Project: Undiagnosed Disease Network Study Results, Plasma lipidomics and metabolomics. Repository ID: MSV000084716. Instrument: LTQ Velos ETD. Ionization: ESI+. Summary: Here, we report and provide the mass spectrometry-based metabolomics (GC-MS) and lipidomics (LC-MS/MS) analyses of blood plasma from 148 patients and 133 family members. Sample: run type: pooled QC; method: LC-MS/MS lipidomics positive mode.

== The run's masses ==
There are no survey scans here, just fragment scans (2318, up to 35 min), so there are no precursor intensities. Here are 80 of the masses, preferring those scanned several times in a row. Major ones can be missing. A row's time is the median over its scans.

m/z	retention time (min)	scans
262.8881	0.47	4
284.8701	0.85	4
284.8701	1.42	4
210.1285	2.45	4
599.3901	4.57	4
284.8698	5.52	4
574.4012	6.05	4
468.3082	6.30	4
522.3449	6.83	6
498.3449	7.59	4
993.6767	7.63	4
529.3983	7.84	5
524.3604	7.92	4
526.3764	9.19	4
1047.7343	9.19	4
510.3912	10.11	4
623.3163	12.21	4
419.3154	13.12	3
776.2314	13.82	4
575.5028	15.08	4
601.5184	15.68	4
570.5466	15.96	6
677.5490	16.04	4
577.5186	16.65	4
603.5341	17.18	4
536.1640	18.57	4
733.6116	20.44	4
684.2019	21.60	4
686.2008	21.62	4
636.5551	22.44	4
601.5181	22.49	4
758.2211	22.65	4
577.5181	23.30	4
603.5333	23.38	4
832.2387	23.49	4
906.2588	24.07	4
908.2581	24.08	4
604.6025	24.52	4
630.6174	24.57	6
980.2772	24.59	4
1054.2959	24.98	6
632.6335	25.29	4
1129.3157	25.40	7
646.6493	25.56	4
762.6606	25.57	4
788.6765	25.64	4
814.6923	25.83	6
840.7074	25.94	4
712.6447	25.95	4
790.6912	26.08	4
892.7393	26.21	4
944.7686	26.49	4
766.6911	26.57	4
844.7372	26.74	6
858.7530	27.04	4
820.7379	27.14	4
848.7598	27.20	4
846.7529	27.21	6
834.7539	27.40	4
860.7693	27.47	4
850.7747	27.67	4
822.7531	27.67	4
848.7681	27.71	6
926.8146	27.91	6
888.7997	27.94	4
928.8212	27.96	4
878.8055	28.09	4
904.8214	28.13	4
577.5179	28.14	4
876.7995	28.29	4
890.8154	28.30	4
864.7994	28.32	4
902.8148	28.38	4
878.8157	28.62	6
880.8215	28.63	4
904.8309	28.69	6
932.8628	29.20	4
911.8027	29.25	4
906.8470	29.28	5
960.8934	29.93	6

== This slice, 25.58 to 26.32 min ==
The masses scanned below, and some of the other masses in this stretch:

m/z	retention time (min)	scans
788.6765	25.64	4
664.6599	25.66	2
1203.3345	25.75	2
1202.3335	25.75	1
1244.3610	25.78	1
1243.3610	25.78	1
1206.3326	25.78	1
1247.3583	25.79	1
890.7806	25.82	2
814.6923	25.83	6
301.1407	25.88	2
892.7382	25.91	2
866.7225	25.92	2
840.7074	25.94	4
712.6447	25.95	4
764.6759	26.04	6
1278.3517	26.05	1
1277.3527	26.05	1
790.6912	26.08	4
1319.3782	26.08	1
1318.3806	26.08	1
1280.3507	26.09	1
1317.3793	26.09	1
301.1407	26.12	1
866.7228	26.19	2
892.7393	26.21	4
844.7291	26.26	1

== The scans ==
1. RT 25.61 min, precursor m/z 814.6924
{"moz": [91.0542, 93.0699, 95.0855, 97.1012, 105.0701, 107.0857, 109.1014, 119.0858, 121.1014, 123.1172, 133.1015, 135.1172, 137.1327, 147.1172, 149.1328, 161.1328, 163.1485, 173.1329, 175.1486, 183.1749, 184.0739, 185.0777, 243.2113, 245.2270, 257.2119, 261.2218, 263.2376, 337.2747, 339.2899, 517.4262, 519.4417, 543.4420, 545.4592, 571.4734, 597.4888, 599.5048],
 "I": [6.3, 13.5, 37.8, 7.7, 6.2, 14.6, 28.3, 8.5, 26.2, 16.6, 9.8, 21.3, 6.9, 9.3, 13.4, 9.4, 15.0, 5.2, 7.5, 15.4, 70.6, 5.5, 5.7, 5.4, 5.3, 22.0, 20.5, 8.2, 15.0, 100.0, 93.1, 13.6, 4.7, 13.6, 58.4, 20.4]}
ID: Level 3: TG 48:5 | C51H88O6 | [M+NH4]+.
Assigned peaks:
- 91.0542 C7H7+
- 93.0699 C7H9+
- 95.0855 C7H11+
- 97.1012 C7H13+
- 105.0701 C8H9+
- 107.0857 C8H11+
- 109.1014 C8H13+
- 119.0858 C9H11+
- 121.1014 C9H13+
- 123.1172 C9H15+
- 133.1015 C10H13+
- 135.1172 C10H15+
- 137.1327 C10H17+
- 147.1172 C11H15+
- 149.1328 C11H17+
- 161.1328 C12H17+
- 163.1485 C12H19+
- 173.1329 C13H17+
- 175.1486 C13H19+
- 183.1749 C12H23O+
- 243.2113 C18H27+
- 245.2270 C18H29+
- 257.2119 C15H29O3+
- 261.2218 C18H29O+
- 263.2376 C18H31O+
- 337.2747 C21H37O3+
- 339.2899 C21H39O3+
- 517.4262 C33H57O4+
- 519.4417 C33H59O4+
- 543.4420 C35H59O4+
- 571.4734 C37H63O4+
- 597.4888 C39H65O4+
- 599.5048 C39H67O4+

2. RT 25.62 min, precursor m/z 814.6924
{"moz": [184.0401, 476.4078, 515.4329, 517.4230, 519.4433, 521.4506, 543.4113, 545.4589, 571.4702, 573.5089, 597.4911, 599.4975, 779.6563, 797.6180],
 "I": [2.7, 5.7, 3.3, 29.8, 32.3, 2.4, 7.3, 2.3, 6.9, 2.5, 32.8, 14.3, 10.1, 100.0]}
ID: Lipid: TG 48:5 (C51H88O6, [M+NH4]+).
Assigned peaks:
- 519.4433 C33H59O4+
- 571.4702 C37H63O4+
- 779.6563 C51H87O5+ (loss of H2O + NH3)

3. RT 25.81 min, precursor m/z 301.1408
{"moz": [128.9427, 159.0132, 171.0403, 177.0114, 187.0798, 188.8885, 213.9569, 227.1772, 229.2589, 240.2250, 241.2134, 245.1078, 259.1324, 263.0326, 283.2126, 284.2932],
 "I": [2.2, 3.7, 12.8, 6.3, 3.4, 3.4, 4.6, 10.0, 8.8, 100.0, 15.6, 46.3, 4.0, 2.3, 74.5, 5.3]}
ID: Ion formula probably C16H22NaO4+. This scan alone may not settle the call. Much of the strong signal is not assigned to this ion.

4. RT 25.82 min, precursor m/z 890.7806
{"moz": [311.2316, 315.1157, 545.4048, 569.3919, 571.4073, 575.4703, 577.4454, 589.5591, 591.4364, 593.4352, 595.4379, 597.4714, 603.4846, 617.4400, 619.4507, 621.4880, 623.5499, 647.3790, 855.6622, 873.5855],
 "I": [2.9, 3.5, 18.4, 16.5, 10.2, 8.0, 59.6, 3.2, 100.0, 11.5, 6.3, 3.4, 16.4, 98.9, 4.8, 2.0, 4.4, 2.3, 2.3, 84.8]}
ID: Ion formula probably C55H104NO7+. This scan alone may not settle the call. Much of the strong signal is not assigned to this ion.

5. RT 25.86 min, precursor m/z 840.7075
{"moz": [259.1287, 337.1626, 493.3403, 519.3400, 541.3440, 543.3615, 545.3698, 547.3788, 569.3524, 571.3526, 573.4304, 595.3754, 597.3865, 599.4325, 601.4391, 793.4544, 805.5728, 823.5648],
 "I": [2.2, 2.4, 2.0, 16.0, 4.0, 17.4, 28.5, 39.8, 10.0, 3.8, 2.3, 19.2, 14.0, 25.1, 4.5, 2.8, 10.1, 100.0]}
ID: Ion formula probably C53H94NO6+. This scan alone may not settle the call. Much of the strong signal is not assigned to this ion.

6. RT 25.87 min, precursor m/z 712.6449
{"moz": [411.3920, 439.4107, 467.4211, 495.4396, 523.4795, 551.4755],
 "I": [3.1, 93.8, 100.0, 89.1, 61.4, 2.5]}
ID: Ion formula probably C43H86NO6+. This scan alone may not settle the call.

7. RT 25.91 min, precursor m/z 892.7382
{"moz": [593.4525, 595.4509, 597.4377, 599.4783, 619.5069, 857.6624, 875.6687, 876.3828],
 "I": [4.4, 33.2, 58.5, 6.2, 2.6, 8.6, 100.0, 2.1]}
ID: The ion is C57H98NO6+. This scan alone may not settle the call. Much of the strong signal is not assigned to this ion.

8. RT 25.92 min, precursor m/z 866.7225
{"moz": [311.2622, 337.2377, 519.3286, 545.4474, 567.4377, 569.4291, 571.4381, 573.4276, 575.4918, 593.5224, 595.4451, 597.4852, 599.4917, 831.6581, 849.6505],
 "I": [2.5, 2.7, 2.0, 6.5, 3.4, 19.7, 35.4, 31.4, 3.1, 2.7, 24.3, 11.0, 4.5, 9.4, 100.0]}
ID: The ion is C55H96NO6+. This scan alone may not settle the call. Much of the strong signal is not assigned to this ion.

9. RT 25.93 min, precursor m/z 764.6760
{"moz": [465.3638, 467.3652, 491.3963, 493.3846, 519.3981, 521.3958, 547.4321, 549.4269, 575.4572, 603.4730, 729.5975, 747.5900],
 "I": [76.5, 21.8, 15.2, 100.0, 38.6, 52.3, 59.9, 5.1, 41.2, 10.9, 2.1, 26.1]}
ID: Ion formula probably C47H90NO6+. Much of the strong signal is not assigned to this ion.

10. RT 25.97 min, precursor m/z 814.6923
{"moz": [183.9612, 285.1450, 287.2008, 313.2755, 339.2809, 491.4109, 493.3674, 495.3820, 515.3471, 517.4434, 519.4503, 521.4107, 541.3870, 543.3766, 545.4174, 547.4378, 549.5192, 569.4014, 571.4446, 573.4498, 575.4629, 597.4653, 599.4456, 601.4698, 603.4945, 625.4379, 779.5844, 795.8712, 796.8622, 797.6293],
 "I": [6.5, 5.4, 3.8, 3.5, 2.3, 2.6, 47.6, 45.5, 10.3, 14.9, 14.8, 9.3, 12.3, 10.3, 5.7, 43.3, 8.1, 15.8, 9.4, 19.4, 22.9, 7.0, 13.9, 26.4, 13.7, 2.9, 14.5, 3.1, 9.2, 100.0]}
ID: Ion formula probably C51H92NO6+. Much of the strong signal is not assigned to this ion.

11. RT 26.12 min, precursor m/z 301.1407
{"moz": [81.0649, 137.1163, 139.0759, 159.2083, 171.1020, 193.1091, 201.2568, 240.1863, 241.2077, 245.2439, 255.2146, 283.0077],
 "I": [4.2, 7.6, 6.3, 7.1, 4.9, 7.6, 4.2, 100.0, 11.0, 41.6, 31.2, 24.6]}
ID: Ion formula probably C16H22NaO4+. This scan alone may not settle the call. Much of the strong signal is not assigned to this ion.

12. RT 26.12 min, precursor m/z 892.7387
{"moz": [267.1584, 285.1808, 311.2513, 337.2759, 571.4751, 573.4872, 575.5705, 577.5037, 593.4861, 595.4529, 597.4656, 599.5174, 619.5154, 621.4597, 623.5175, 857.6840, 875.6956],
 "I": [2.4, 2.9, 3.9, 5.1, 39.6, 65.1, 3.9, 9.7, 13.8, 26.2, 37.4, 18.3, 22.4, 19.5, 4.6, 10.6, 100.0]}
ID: The ion is C57H98NO6+.

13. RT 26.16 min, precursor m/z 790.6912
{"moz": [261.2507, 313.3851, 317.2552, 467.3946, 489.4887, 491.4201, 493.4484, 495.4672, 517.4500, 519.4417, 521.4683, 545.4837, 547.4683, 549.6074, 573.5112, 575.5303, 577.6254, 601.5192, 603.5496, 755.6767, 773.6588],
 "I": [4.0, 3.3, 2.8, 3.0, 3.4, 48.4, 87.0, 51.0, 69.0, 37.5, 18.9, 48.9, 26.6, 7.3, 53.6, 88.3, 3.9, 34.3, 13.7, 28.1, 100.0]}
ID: Ion formula probably C49H92NO6+. Confidence 0.83.
Assigned peaks:
- 517.4500 C33H59NO3+•
- 519.4417 C33H59O4+
- 573.5112 C34H69O6+
- 601.5192 C39H69O4+
- 755.6767 C49H89NO4+•

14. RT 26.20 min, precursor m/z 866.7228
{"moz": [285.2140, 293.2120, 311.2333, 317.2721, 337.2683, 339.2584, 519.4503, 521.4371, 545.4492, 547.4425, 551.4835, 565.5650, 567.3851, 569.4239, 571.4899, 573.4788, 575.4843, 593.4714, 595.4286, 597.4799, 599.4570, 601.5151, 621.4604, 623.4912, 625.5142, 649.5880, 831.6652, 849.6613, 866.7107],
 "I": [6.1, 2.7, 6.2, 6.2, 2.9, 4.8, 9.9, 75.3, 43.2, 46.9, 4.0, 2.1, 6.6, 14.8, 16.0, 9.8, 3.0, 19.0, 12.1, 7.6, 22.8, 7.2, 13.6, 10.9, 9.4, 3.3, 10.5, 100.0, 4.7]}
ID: Ion formula probably C55H96NO6+.

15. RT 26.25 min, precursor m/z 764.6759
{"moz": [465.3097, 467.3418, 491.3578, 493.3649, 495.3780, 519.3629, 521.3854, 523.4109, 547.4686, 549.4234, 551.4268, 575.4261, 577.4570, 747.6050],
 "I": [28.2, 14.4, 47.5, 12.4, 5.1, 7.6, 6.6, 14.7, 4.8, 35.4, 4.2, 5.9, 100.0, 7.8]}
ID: Ion formula probably C47H90NO6+. Much of the strong signal is not assigned to this ion.

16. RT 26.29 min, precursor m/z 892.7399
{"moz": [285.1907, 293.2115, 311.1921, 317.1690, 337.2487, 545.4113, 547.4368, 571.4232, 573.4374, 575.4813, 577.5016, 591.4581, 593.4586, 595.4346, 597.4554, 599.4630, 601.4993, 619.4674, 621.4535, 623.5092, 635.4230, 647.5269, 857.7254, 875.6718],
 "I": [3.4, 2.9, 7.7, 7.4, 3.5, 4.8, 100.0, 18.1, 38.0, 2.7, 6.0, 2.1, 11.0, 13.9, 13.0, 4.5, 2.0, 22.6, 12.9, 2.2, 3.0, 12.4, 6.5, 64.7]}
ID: Ion formula probably C57H98NO6+. Confidence 0.63.
Assigned peaks:
- 547.4368 C34H59O5+
- 571.4232 C35H57NO5+•
- 573.4374 C35H59NO5+•
- 593.4586 C39H61O4+
- 595.4346 C38H59O5+
- 621.4535 C40H61O5+
- 647.5269 C40H71O6+

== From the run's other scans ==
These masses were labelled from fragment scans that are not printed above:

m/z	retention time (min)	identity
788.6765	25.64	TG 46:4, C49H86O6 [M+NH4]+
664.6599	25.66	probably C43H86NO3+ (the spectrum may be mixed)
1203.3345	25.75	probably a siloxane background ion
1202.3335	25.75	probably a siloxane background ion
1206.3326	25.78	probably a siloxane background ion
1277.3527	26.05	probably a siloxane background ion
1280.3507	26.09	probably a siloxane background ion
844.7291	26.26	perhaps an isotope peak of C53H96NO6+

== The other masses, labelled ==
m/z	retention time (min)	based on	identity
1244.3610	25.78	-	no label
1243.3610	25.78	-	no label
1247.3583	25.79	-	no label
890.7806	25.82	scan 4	tentatively C55H104NO7+ (the spectrum may be mixed)
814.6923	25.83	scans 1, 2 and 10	TG 48:5, C51H88O6 [M+NH4]+
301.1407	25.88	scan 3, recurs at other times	tentatively C16H22NaO4+ (the spectrum may be mixed) (perhaps background, or a peak's tail)
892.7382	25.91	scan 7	probably C57H98NO6+ (the spectrum may be mixed)
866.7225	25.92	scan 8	probably C55H96NO6+ (the spectrum may be mixed)
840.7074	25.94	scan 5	tentatively C53H94NO6+ (the spectrum may be mixed)
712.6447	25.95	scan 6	tentatively C43H86NO6+
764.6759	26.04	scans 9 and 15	tentatively C47H90NO6+ (the spectrum may be mixed)
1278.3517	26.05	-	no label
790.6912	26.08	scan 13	tentatively C49H92NO6+
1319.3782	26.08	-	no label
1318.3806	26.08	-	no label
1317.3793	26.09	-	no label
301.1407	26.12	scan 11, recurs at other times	tentatively C16H22NaO4+ (the spectrum may be mixed) (perhaps background, or a peak's tail)
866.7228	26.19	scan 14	tentatively C55H96NO6+
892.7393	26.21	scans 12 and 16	probably C57H98NO6+